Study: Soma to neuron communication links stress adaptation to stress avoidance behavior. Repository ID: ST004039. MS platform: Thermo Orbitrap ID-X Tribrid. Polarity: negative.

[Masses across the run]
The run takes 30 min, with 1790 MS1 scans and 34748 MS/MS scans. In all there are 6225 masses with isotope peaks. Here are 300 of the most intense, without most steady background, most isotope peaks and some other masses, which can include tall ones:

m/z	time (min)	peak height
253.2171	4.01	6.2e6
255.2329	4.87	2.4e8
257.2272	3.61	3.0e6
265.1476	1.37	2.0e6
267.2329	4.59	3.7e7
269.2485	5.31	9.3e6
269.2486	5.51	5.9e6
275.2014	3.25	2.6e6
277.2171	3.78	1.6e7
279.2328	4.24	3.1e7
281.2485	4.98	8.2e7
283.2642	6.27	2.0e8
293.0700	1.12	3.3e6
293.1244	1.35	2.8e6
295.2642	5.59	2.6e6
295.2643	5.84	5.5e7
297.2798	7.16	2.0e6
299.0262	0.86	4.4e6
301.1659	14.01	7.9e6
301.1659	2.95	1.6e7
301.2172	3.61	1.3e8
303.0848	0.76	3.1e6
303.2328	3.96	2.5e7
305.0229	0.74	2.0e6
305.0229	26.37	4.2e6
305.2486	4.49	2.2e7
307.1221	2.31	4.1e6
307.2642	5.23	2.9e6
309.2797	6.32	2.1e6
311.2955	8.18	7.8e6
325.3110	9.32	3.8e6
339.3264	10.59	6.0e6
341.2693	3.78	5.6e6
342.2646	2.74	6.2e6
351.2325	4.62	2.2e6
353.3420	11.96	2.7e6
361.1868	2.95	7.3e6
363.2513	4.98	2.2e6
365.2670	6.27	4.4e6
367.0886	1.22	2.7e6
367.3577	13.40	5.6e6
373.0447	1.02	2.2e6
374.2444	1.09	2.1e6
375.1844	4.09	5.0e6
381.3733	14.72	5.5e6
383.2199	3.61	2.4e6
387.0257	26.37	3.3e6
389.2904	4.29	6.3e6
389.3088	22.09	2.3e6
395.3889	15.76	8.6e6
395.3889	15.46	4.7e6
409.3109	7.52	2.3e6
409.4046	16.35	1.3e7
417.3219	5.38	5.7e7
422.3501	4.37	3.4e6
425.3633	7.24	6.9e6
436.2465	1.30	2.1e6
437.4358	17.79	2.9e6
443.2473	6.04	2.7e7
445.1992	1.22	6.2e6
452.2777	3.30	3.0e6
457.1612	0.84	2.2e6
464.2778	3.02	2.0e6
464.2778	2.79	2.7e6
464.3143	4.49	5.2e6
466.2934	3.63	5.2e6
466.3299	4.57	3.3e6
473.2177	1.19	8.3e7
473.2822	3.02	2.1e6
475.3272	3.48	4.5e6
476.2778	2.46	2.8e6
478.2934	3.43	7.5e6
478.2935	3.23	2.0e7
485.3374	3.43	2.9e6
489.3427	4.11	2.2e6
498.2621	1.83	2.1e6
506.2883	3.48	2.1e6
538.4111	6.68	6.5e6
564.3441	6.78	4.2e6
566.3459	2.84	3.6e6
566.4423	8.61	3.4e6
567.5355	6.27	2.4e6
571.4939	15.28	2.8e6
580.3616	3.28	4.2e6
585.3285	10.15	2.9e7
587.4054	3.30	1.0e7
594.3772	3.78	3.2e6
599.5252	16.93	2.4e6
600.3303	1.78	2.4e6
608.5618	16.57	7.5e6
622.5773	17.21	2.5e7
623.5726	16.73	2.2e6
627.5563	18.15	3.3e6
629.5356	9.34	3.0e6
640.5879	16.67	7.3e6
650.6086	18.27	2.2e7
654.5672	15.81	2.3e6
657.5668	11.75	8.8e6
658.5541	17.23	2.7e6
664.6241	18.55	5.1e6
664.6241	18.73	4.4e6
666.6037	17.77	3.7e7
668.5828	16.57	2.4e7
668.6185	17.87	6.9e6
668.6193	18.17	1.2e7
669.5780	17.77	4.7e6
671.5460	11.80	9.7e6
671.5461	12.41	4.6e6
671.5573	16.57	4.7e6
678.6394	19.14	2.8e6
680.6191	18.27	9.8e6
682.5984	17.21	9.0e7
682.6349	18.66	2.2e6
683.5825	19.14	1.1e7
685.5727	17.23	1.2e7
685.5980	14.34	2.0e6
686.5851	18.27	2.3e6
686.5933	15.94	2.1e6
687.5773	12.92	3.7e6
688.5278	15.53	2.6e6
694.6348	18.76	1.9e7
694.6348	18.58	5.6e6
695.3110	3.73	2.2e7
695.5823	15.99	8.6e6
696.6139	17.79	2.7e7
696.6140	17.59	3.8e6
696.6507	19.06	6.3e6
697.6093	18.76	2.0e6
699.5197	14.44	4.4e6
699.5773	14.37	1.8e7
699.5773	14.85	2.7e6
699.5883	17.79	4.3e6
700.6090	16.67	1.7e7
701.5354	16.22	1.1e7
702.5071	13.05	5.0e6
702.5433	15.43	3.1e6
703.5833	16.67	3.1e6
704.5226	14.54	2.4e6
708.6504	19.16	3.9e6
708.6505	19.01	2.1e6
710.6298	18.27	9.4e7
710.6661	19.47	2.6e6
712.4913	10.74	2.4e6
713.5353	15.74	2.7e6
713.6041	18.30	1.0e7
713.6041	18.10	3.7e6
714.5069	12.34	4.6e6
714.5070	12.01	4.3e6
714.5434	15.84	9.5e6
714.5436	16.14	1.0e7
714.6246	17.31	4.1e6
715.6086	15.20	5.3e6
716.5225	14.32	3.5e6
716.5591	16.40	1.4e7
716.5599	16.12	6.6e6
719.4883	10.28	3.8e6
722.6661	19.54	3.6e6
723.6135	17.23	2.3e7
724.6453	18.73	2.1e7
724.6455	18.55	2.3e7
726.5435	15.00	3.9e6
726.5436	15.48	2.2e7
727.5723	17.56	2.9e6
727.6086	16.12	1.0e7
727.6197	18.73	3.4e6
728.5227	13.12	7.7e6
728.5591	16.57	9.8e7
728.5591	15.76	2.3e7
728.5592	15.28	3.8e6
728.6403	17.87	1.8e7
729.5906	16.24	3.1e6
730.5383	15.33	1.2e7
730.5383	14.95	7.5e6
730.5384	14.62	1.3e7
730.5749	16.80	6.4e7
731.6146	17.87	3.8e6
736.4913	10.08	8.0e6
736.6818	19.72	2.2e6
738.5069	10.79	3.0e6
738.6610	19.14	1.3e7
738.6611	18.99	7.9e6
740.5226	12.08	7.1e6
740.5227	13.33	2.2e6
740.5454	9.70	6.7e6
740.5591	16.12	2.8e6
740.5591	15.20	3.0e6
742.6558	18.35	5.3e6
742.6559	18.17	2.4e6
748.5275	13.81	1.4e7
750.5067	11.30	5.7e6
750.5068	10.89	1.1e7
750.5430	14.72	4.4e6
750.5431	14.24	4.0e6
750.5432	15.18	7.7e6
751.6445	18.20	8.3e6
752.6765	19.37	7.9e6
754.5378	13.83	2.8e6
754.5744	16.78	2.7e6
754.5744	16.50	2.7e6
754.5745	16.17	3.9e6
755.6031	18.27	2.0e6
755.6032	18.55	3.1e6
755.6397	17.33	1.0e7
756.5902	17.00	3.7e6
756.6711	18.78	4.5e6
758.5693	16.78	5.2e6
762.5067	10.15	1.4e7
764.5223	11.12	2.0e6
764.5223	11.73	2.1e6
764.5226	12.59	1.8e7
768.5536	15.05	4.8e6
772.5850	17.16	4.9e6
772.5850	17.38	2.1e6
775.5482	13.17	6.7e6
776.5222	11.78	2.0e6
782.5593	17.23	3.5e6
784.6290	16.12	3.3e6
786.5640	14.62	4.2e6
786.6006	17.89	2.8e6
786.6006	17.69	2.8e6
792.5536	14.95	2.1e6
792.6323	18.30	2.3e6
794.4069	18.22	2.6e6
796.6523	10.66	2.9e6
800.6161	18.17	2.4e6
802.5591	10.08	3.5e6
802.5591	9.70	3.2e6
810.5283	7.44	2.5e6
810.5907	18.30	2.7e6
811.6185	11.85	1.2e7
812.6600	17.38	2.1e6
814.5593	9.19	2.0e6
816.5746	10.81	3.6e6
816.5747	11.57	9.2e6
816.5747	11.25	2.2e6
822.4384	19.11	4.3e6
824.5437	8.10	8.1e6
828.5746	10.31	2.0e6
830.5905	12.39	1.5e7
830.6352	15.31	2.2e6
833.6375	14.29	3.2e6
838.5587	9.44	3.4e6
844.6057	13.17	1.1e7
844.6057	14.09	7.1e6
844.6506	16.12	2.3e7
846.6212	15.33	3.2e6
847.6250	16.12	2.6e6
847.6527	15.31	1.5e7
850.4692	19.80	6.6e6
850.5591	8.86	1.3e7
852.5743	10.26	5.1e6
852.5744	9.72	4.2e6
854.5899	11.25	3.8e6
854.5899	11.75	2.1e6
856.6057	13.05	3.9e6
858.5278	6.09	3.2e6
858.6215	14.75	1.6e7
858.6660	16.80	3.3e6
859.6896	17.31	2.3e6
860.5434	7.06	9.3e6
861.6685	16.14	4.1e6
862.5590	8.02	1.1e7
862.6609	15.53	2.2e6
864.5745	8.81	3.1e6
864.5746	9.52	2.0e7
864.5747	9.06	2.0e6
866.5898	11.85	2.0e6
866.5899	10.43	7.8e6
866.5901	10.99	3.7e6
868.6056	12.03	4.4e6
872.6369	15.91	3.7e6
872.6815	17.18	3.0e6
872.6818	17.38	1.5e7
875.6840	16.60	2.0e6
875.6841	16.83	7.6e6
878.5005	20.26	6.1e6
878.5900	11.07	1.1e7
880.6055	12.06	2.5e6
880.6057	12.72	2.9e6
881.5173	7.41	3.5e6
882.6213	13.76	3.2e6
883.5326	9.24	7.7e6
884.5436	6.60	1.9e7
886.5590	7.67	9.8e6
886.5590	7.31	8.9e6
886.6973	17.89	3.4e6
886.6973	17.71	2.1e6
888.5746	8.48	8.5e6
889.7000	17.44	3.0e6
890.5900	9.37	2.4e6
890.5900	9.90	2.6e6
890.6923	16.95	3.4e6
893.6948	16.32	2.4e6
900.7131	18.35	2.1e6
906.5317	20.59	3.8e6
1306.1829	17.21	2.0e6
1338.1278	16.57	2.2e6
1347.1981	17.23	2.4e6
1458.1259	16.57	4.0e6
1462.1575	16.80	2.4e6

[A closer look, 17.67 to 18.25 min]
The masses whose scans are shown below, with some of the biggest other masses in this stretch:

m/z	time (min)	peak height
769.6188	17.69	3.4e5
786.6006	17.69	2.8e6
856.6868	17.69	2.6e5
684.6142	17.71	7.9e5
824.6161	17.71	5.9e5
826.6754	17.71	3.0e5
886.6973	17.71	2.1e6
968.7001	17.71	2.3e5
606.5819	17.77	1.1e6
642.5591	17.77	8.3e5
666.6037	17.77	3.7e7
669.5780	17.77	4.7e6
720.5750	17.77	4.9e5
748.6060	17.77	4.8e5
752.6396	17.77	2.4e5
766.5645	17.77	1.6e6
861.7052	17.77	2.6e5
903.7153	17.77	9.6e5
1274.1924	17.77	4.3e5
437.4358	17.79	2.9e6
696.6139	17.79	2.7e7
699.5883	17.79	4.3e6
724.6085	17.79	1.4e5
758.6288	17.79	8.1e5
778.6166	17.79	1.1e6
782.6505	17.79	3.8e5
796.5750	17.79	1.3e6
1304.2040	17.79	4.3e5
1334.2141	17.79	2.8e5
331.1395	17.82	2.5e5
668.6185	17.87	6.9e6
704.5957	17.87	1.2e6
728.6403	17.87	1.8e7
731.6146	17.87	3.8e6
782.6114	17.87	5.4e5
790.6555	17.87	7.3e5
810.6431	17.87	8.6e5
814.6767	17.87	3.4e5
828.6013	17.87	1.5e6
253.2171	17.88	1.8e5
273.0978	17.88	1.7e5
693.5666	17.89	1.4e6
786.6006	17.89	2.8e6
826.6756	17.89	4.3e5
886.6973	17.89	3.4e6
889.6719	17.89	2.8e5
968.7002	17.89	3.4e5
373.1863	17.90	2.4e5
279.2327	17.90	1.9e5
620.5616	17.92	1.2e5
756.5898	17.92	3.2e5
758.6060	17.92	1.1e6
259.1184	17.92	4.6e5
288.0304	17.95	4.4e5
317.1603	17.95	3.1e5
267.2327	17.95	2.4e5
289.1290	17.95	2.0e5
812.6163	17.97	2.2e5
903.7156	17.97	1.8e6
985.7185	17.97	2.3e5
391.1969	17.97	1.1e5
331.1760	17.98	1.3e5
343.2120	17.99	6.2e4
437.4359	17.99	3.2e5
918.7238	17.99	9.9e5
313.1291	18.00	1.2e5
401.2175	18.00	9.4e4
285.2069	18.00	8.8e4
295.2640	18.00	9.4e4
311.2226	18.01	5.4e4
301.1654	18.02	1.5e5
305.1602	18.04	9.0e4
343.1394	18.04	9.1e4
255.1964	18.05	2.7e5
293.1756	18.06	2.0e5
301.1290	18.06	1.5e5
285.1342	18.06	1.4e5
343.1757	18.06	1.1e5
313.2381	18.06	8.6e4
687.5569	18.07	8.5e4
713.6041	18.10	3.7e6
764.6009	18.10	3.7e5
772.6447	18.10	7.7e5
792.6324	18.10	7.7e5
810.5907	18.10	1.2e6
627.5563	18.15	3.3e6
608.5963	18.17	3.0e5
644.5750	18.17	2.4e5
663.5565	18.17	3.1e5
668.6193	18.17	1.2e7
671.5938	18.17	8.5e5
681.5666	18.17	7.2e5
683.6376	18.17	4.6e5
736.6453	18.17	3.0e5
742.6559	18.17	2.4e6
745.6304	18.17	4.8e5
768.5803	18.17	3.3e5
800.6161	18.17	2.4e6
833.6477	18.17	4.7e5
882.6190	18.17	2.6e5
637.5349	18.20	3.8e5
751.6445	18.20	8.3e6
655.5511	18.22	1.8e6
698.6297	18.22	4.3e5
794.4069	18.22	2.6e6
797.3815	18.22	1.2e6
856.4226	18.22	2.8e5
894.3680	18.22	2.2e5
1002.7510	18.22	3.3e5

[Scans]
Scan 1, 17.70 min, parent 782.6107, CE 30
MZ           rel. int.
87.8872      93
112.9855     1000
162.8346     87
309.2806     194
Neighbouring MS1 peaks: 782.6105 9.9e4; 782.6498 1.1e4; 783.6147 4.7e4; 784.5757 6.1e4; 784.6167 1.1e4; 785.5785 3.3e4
Ion formula C43H83F3NO7-; adduct and structure open. Estimated probability 0.90. Class: Sphingolipids. This ion alone may not settle the call.
Peaks:
112.9855: C2F3O2-
309.2806: C20H37O2-

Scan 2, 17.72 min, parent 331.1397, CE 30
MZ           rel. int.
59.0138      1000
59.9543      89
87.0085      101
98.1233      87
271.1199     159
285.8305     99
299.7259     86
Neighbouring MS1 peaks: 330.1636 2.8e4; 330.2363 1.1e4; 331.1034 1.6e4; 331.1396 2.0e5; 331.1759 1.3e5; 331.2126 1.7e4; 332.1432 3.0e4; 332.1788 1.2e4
Ion formula C15H23O8-; adduct and structure open. Estimated probability 0.99.
Peaks:
59.0138: C2H3O2-
87.0085: C3H3O3-

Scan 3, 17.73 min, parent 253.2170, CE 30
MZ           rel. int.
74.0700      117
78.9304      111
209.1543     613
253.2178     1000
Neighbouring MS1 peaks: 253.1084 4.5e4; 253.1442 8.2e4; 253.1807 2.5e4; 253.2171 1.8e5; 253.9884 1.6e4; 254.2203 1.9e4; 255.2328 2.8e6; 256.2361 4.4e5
Ion formula C16H29O2-; adduct and structure open. Possibly formed in the source. Estimated probability 0.95.
Peaks:
209.1543: C13H21O2- (loss of C3H8)
253.2178: precursor

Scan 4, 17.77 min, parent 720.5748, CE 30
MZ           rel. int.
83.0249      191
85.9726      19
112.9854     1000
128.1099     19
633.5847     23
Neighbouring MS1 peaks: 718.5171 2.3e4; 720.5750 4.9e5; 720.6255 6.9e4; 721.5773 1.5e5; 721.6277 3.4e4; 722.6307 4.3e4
Ion formula C41H77F3NO5-; adduct and structure open. This ion alone may not settle the call. Estimated probability 0.96.
Peaks:
112.9854: C2F3O2-

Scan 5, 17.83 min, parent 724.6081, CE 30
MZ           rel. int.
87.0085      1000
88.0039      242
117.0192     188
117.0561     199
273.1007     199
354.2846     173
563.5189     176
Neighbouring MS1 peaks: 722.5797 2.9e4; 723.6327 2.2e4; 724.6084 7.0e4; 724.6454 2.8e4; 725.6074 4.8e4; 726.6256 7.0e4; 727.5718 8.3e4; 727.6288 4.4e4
Best formula C41H79NO5 as [M+CH3COO]-; not identified further.
Peaks:
87.0085: C3H3O3-
88.0039: C2H2NO3-
117.0192: C4H5O4-
117.0561: C5H9O3-
563.5189: C40H67O-

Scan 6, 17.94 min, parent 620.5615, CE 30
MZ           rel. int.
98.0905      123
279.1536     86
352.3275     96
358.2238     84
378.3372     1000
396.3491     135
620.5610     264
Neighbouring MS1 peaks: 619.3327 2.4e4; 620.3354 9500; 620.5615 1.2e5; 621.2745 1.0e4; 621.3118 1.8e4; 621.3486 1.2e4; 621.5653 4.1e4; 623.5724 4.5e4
Tentatively the lipid Cer 39:2;O3 (C39H75NO4, [M-H]-). Estimated probability 0.51.
Peaks:
378.3372: C24H44NO2-
396.3491: C24H46NO3-
620.5610: precursor

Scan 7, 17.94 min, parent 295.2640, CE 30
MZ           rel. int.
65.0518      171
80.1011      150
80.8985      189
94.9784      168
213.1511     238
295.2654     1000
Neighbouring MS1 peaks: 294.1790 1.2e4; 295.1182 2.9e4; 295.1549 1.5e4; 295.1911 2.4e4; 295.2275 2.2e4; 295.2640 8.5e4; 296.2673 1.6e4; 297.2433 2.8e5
Ion formula C19H35O2-; adduct and structure open. Possibly formed in the source. The spectrum may be mixed.

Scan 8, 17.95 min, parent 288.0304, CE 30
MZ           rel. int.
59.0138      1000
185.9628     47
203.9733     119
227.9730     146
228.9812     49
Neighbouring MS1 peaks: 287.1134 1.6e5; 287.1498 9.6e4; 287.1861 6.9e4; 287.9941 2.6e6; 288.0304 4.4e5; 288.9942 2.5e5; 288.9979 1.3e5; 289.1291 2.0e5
Tentative formulas, best first: C11H12Cl2N3O2-, score 0.36. The spectrum may be mixed.

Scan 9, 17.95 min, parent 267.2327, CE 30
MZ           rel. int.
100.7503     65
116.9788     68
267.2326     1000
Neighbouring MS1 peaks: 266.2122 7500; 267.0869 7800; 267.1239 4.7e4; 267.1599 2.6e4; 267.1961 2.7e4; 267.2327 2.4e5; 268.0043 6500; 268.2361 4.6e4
Ion formula probably C17H31O2-. This scan alone may not settle the call.

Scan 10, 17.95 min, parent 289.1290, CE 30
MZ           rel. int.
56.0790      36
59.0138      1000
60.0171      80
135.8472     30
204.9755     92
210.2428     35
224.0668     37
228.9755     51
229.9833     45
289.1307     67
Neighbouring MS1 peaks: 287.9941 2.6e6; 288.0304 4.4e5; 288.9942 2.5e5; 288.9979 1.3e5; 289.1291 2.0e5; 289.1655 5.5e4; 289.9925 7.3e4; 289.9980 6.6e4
Ion formula probably C13H21O7-. This scan alone may not settle the call. Estimated probability 0.79. The spectrum may be mixed.
Peaks:
59.0138: C2H3O2-
289.1307: precursor

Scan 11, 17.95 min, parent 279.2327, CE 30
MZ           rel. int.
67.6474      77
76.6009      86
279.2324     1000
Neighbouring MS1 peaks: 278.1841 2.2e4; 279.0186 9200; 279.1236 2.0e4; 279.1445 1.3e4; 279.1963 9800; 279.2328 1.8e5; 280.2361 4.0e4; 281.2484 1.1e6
Ion formula C18H31O2-; adduct and structure open. Possibly formed in the source.

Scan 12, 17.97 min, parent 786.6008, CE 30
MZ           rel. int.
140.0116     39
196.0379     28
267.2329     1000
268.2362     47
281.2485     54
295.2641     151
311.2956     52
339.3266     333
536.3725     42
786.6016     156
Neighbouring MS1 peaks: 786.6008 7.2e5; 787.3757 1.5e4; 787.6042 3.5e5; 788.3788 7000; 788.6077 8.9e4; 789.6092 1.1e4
Level 3: PE 17:1_22:0 | C44H86NO8P | [M-H]-. Double-bond positions are not determined.
Peaks:
267.2329: C17H31O2-
281.2485: C18H33O2-
295.2641: C19H35O2-
311.2956: C20H39O2-
339.3266: C22H43O2-
536.3725: C27H55NO7P-
786.6016: precursor

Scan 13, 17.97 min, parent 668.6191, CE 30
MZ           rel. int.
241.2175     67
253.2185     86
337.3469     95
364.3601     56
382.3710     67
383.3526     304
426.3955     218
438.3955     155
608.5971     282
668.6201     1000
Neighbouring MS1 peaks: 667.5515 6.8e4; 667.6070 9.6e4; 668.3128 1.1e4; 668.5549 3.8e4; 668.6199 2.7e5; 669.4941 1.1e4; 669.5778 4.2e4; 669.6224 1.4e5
Ion formula C41H82NO5-; adduct and structure open. Estimated probability 1.00. Class: Sphingolipids.
Peaks:
241.2175: C15H29O2-
337.3469: C23H45O-
383.3526: C24H47O3-
426.3955: C26H52NO3-
438.3955: C27H52NO3-
608.5971: C39H78NO3- (loss of C2H4O2)
668.6201: precursor

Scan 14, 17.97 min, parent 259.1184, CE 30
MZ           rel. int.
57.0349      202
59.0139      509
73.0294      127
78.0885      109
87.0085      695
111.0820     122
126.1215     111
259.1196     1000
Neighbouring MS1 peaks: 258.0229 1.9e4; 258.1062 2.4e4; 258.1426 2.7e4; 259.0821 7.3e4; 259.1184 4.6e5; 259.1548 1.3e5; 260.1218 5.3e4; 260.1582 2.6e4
Ion formula C12H19O6-; adduct and structure open. Estimated probability 1.00.
Peaks:
57.0349: C3H5O-
59.0139: C2H3O2-
73.0294: C3H5O2- (loss of C9H14O4)
87.0085: C3H3O3- (loss of C9H16O3)
111.0820: C7H11O- (loss of C5H8O5)
259.1196: precursor

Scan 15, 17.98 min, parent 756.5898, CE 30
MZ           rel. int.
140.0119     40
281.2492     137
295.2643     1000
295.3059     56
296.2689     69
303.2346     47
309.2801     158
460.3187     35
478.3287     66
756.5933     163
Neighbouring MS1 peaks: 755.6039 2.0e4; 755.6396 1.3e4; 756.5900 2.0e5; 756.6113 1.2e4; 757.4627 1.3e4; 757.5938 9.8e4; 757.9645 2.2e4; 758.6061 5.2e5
C43H83NO7P-; most likely C43H84NO7P as [M-H]-. No structure assigned. Estimated probability 0.95. Class: Glycerophospholipids.
Peaks:
140.0119: C2H7NO4P-
281.2492: C18H33O2-
295.2643: C19H35O2-
309.2801: C20H37O2-
478.3287: C24H49NO6P-
756.5933: precursor

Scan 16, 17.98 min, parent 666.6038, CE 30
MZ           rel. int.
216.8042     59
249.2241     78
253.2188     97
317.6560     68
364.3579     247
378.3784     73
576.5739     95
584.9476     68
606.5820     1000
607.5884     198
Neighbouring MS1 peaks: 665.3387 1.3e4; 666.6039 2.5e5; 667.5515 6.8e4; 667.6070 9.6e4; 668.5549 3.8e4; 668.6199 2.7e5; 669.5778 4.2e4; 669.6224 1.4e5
Lipid Cer 39:1;O2 (C39H77NO3, [M+CH3COO]-); chains and positions are not fixed. Estimated probability 0.93.
Peaks:
364.3579: C24H46NO-
576.5739: C38H74NO2- (loss of C3H6O3)
606.5820: C39H76NO3- (loss of C2H4O2)

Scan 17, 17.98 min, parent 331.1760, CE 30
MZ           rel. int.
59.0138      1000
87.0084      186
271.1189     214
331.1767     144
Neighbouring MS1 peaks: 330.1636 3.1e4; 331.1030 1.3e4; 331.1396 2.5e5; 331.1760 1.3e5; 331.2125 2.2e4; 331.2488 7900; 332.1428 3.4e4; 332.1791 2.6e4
Ion formula C16H27O7-; adduct and structure open. Estimated probability 0.98.
Peaks:
59.0138: C2H3O2-
87.0084: C3H3O3-
271.1189: C13H19O6- (loss of C3H8O)
331.1767: precursor

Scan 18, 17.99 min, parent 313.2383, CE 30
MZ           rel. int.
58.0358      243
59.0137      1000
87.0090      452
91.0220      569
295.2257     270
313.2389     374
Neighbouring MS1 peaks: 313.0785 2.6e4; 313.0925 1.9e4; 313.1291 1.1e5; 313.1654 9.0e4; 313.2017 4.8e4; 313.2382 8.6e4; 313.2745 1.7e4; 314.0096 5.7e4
Ion formula C18H33O4-; adduct and structure open. Estimated probability 0.94.
Peaks:
59.0137: C2H3O2-
87.0090: C3H3O3-
313.2389: precursor

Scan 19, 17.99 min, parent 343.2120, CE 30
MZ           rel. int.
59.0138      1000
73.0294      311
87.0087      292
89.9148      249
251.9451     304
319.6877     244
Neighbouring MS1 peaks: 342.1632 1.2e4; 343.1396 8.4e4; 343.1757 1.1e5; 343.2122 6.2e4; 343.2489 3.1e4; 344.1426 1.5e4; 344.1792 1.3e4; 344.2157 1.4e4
Ion formula C18H31O6-; adduct and structure open. Estimated probability 0.94.
Peaks:
59.0138: C2H3O2-
73.0294: C3H5O2-
87.0087: C3H3O3-

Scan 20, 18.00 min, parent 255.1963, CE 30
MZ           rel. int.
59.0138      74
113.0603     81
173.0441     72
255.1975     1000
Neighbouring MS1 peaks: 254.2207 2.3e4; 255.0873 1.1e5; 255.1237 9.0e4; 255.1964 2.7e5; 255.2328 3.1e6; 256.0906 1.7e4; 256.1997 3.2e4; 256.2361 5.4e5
Ion formula C15H27O3-; adduct and structure open. Estimated probability 0.98.
Peaks:
59.0138: C2H3O2- (loss of C13H24O)
113.0603: C6H9O2- (loss of C9H18O)
255.1975: precursor

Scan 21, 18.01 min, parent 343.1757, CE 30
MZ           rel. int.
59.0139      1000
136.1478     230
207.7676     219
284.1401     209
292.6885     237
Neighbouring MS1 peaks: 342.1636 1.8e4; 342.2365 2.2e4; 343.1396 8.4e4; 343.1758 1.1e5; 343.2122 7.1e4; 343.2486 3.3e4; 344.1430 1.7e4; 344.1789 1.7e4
Ion formula C17H27O7-; adduct and structure open. Estimated probability 0.95.
Peaks:
59.0139: C2H3O2-

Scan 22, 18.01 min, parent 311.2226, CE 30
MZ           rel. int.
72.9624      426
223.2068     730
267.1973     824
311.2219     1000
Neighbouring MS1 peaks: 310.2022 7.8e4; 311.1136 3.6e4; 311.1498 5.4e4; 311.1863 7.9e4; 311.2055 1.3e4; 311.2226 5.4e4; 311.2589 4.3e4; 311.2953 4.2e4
Ion formula C18H31O4-; adduct and structure open. Estimated probability 0.92.
Peaks:
223.2068: C15H27O- (loss of C3H4O3)
267.1973: C16H27O3- (loss of C2H4O)
311.2219: precursor

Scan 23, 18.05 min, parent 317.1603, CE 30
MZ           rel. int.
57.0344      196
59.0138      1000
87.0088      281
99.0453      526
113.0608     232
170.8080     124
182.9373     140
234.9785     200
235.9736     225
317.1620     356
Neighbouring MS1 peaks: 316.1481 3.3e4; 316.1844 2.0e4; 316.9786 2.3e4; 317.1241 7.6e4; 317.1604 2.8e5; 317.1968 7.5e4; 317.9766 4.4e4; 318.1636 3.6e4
Ion formula C15H25O7-; adduct and structure open. Estimated probability 0.92.
Peaks:
57.0344: C3H5O-
59.0138: C2H3O2-
87.0088: C3H3O3-
99.0453: C5H7O2-
113.0608: C6H9O2-
317.1620: precursor

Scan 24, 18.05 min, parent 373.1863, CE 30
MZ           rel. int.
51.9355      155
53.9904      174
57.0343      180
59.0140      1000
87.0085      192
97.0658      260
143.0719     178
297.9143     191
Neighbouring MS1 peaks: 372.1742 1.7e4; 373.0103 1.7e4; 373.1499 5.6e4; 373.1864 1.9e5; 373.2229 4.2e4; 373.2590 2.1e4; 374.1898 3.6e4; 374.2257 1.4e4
Ion formula C18H29O8-; adduct and structure open. Estimated probability 0.98.
Peaks:
57.0343: C3H5O-
59.0140: C2H3O2-
87.0085: C3H3O3-
97.0658: C6H9O-
143.0719: C7H11O3-

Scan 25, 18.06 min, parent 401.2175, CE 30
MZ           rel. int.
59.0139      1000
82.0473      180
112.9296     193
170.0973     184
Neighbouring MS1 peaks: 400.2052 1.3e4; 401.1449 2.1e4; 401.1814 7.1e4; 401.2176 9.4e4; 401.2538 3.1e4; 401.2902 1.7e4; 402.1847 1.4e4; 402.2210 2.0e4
Ion formula C20H33O8-; adduct and structure open. Estimated probability 0.98.
Peaks:
59.0139: C2H3O2-

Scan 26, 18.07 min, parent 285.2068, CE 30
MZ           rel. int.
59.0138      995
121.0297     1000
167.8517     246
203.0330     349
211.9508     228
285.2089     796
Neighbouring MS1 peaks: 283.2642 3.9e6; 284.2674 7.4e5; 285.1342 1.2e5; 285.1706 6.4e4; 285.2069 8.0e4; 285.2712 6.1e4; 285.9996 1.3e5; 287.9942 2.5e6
Ion formula C16H29O4-; adduct and structure open. Estimated probability 0.97.
Peaks:
59.0138: C2H3O2-
121.0297: C7H5O2-
285.2089: precursor

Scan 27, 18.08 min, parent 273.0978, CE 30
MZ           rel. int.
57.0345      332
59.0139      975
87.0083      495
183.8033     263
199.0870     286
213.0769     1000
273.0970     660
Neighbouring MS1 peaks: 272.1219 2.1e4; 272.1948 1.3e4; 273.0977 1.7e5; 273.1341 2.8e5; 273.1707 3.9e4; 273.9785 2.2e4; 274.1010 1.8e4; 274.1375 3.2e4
Ion formula C12H17O7-; adduct and structure open. Estimated probability 0.99.
Peaks:
57.0345: C3H5O-
59.0139: C2H3O2-
87.0083: C3H3O3- (loss of C9H14O4)
213.0769: C10H13O5- (loss of C2H4O2)
273.0970: precursor

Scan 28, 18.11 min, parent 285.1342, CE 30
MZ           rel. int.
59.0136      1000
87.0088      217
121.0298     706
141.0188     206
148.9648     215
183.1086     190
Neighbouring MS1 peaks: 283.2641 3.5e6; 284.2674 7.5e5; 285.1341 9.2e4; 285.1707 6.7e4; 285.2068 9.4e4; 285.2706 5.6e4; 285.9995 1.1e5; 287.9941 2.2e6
Ion formula C14H21O6-; adduct and structure open. Estimated probability 0.99.
Peaks:
59.0136: C2H3O2-
87.0088: C3H3O3- (loss of C11H18O3)
121.0298: C7H5O2- (loss of C7H16O4)
141.0188: C6H5O4- (loss of C8H16O2)

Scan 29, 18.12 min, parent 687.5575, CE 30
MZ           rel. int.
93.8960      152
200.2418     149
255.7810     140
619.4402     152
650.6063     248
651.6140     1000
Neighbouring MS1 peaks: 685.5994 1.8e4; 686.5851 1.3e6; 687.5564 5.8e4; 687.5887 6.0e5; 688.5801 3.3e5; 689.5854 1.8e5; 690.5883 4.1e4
Reads as inorganic or metal-containing ion. Estimated probability 0.65. The spectrum may be mixed.

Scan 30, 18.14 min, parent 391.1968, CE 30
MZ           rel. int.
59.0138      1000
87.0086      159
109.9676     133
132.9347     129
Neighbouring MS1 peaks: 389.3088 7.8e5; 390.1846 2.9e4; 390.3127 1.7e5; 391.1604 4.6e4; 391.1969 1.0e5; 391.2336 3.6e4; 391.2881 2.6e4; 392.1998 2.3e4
Ion formula C18H31O9-; adduct and structure open. This scan alone may not settle the call. Estimated probability 0.94. The spectrum may be mixed.
Peaks:
59.0138: C2H3O2-
87.0086: C3H3O3-

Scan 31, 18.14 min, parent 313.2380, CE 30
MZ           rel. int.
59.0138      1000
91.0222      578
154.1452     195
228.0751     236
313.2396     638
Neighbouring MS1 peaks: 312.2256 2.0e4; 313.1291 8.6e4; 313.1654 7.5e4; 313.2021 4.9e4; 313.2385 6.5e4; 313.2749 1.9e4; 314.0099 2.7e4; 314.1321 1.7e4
Ion formula C18H33O4-; adduct and structure open. The spectrum may be mixed.

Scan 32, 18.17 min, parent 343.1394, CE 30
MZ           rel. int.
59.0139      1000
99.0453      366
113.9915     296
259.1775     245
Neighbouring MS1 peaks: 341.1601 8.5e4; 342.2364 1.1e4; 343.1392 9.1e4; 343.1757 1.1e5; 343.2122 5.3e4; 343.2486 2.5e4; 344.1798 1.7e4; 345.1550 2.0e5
Ion formula probably C16H23O8-. Estimated probability 0.88. The spectrum may be mixed.
Peaks:
59.0139: C2H3O2-
99.0453: C5H7O2-

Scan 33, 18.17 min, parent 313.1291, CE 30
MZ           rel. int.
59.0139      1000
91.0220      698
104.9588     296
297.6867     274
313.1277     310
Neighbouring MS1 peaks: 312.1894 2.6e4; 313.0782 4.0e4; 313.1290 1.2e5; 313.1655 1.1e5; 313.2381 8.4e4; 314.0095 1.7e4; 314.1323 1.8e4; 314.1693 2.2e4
Ion formula C15H21O7-; adduct and structure open. This ion alone may not settle the call. The spectrum may be mixed.

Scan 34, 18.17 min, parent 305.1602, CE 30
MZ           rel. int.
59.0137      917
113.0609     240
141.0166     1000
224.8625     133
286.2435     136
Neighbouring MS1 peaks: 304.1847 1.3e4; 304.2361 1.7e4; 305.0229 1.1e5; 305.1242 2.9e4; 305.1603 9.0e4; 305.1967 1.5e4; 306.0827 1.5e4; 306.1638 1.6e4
Ion formula C14H25O7-; adduct and structure open. This ion alone may not settle the call. Much of the strong signal is not assigned to this ion. The spectrum may be mixed.

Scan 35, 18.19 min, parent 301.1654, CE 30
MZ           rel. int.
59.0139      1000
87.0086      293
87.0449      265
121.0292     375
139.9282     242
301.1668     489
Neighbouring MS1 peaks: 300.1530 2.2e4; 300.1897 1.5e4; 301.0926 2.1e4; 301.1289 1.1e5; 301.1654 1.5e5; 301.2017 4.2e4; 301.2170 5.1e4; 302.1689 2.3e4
Ion formula C15H25O6-; adduct and structure open. Estimated probability 0.98.
Peaks:
59.0139: C2H3O2-
87.0086: C3H3O3-
87.0449: C4H7O2-
121.0292: C7H5O2-
301.1668: precursor

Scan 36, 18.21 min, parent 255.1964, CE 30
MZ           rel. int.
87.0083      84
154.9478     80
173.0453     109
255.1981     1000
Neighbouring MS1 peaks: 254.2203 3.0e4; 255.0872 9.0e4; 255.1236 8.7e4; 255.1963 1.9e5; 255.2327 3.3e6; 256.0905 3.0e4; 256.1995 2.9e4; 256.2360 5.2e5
Ion formula probably C15H27O3-. The spectrum may be mixed.

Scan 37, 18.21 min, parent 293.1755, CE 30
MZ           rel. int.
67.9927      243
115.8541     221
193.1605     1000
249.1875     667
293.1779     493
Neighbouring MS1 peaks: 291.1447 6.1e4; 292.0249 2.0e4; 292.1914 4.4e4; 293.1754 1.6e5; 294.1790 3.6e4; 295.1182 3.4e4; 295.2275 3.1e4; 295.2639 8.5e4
C17H25O4-; most likely C17H26O4 as [M-H]-. No structure assigned.

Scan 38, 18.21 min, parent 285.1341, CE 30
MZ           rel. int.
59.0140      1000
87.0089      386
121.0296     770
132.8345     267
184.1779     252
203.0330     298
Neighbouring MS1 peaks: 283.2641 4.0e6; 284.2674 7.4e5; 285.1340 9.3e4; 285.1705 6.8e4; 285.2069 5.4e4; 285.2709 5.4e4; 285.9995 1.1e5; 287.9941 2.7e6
Ion formula probably C14H21O6-. Estimated probability 0.55. The spectrum may be mixed.
Peaks:
59.0140: C2H3O2-
87.0089: C3H3O3- (loss of C11H18O3)
121.0296: C7H5O2- (loss of C7H16O4)

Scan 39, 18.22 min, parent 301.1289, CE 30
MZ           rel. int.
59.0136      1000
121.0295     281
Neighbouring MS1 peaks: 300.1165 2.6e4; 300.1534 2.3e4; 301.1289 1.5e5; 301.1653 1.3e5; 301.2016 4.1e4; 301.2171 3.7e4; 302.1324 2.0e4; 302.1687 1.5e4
Ion formula probably C14H21O7-. This scan alone may not settle the call. Estimated probability 0.88. The spectrum may be mixed.
Peaks:
59.0136: C2H3O2-
121.0295: C7H5O2- (loss of C7H16O5)

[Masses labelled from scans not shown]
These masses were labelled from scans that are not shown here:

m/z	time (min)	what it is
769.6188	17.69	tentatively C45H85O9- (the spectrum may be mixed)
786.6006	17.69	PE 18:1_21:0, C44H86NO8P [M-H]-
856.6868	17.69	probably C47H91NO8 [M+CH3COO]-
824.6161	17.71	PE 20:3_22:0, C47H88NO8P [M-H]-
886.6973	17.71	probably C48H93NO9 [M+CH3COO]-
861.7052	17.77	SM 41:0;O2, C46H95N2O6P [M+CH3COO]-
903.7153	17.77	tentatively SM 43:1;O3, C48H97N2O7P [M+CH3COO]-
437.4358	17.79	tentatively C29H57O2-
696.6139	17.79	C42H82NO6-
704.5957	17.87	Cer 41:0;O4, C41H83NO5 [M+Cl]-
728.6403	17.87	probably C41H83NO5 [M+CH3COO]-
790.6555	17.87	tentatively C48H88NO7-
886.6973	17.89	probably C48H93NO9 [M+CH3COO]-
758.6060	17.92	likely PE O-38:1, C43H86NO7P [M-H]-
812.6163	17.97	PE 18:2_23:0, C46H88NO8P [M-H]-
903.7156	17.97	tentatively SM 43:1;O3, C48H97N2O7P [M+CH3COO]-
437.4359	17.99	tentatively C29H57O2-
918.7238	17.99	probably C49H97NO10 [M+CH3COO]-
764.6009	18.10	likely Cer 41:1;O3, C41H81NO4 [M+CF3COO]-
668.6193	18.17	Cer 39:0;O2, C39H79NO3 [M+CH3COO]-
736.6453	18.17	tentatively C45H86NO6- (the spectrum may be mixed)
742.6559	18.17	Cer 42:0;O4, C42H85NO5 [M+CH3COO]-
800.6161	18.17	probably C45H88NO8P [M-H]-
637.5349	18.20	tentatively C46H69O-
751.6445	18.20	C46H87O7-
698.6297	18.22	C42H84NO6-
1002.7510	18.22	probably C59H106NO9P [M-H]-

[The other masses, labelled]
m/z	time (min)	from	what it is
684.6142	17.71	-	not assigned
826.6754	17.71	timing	probably [M-H]- of the molecule that gives 886.6973 (C48H93NO9)
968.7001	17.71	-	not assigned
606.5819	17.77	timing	probably [M-H]- of the molecule that gives 666.6037 (Cer 39:1;O2)
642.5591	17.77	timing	probably [M+Cl]- of the molecule that gives 666.6037 (Cer 39:1;O2)
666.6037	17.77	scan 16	Cer 39:1;O2, C39H77NO3 [M+CH3COO]-
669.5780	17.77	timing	probably [M+NO3]- of the molecule that gives 666.6037 (Cer 39:1;O2)
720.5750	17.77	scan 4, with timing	probably [M+CF3COO]- of the molecule that gives 666.6037 (Cer 39:1;O2)
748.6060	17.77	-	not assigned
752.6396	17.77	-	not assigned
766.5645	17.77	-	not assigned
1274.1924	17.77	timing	probably [2M-H]- of the molecule that gives 696.6139 (C40H79NO4)
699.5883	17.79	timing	probably [M+NO3]- of the molecule that gives 696.6139 (C40H79NO4)
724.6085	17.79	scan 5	probably C41H79NO5 [M+CH3COO]-
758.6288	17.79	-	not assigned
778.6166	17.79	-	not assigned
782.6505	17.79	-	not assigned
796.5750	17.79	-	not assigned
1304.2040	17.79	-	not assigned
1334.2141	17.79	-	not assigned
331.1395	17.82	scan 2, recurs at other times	C15H23O8- (perhaps background, or a peak's tail)
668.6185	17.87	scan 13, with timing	probably [M-H]- of the molecule that gives 704.5957 (Cer 41:0;O4)
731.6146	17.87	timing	probably [M+NO3]- of the molecule that gives 704.5957 (Cer 41:0;O4)
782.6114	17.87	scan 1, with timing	probably [M+CF3COO]- of the molecule that gives 704.5957 (Cer 41:0;O4)
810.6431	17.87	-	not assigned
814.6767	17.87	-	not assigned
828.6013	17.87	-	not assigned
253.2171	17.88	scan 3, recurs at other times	C16H29O2- (perhaps background, or a peak's tail)
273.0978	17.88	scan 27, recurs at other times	C12H17O7- (perhaps background, or a peak's tail)
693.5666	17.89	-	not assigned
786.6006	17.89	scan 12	PE 17:1_22:0, C44H86NO8P [M-H]-
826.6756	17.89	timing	probably [M-H]- of the molecule that gives 886.6973 (C48H93NO9)
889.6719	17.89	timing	probably [M+NO3]- of the molecule that gives 886.6973 (C48H93NO9)
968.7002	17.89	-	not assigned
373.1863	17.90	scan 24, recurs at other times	C18H29O8- (perhaps background, or a peak's tail)
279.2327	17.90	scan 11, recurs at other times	probably C18H31O2- (perhaps background, or a peak's tail)
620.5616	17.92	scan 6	tentatively Cer 39:2;O3, C39H75NO4 [M-H]-
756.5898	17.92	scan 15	probably C43H84NO7P [M-H]-
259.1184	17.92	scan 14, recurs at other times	C12H19O6- (perhaps background, or a peak's tail)
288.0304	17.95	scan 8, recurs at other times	not assigned (perhaps background, or a peak's tail)
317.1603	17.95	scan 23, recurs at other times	C15H25O7- (perhaps background, or a peak's tail)
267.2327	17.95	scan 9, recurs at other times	tentatively C17H31O2- (perhaps background, or a peak's tail)
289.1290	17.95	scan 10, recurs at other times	tentatively C13H21O7- (the spectrum may be mixed) (perhaps background, or a peak's tail)
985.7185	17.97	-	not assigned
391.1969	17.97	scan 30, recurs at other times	probably C18H31O9- (the spectrum may be mixed) (perhaps background, or a peak's tail)
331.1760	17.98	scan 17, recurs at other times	C16H27O7- (perhaps background, or a peak's tail)
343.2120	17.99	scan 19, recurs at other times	C18H31O6- (perhaps background, or a peak's tail)
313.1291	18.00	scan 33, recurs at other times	probably C15H21O7- (the spectrum may be mixed) (perhaps background, or a peak's tail)
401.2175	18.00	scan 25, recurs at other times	C20H33O8- (perhaps background, or a peak's tail)
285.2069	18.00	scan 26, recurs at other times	C16H29O4- (perhaps background, or a peak's tail)
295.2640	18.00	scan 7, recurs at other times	probably C19H35O2- (the spectrum may be mixed) (perhaps background, or a peak's tail)
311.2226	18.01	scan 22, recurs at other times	C18H31O4- (perhaps background, or a peak's tail)
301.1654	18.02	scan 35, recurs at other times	C15H25O6- (perhaps background, or a peak's tail)
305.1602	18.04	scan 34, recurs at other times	probably C14H25O7- (the spectrum may be mixed) (perhaps background, or a peak's tail)
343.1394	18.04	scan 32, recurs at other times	tentatively C16H23O8- (the spectrum may be mixed) (perhaps background, or a peak's tail)
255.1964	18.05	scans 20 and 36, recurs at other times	C15H27O3- (perhaps background, or a peak's tail)
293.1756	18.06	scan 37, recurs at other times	probably C17H26O4 [M-H]- (perhaps background, or a peak's tail)
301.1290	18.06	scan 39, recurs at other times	tentatively C14H21O7- (the spectrum may be mixed) (perhaps background, or a peak's tail)
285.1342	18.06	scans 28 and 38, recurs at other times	C14H21O6- (perhaps background, or a peak's tail)
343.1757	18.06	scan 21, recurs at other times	C17H27O7- (perhaps background, or a peak's tail)
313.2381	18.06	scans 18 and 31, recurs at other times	C18H33O4- (perhaps background, or a peak's tail)
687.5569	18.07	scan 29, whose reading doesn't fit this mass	not assigned
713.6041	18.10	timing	probably [M+NO3]- of the molecule that gives 764.6009 (likely Cer 41:1;O3)
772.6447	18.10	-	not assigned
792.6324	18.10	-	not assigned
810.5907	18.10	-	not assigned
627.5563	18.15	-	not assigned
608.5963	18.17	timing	probably [M-H]- of the molecule that gives 668.6193 (Cer 39:0;O2)
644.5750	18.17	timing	probably [M+Cl]- of the molecule that gives 668.6193 (Cer 39:0;O2)
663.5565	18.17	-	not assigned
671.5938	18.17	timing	probably [M+NO3]- of the molecule that gives 668.6193 (Cer 39:0;O2)
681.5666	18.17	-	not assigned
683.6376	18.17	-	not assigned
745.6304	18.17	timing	probably [M+NO3]- of the molecule that gives 742.6559 (Cer 42:0;O4)
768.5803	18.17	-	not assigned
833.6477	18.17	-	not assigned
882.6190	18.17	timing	probably [M-H+CH3COONa]- of the molecule that gives 800.6161 (C45H88NO8P)
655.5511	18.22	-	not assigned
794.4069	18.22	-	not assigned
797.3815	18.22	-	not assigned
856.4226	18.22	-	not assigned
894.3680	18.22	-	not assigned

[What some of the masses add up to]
- At 17.71 min, 2 masses probably come from one molecule, C48H93NO9: 886.6973 [M+CH3COO]- and 826.6754 [M-H]-.
- At 17.77 min, 5 masses probably come from one molecule, Cer 39:1;O2 (C39H77NO3): 666.6037 [M+CH3COO]-, 606.5819 [M-H]-, 642.5591 [M+Cl]-, 669.5780 [M+NO3]- and 720.5750 [M+CF3COO]-.
- At 17.79 min, 3 masses probably come from one molecule, C40H79NO4: 696.6139 [M+CH3COO]-, 699.5883 [M+NO3]- and 1274.1924 [2M-H]-.
- At 17.87 min, 4 masses probably come from one molecule, Cer 41:0;O4 (C41H83NO5): 704.5957 [M+Cl]-, 668.6185 [M-H]-, 731.6146 [M+NO3]- and 782.6114 [M+CF3COO]-.
- At 17.89 min, 3 masses probably come from one molecule, C48H93NO9: 886.6973 [M+CH3COO]-, 826.6756 [M-H]- and 889.6719 [M+NO3]-.
- At 18.10 min, 2 masses probably come from one molecule, likely Cer 41:1;O3 (C41H81NO4): 764.6009 [M+CF3COO]- and 713.6041 [M+NO3]-.
- At 18.17 min, 4 masses probably come from one molecule, Cer 39:0;O2 (C39H79NO3): 668.6193 [M+CH3COO]-, 608.5963 [M-H]-, 644.5750 [M+Cl]- and 671.5938 [M+NO3]-.
- At 18.17 min, 2 masses probably come from one molecule, Cer 42:0;O4 (C42H85NO5): 742.6559 [M+CH3COO]- and 745.6304 [M+NO3]-.
- At 18.17 min, 2 masses probably come from one molecule, C45H88NO8P: 800.6161 [M-H]- and 882.6190 [M-H+CH3COONa]-.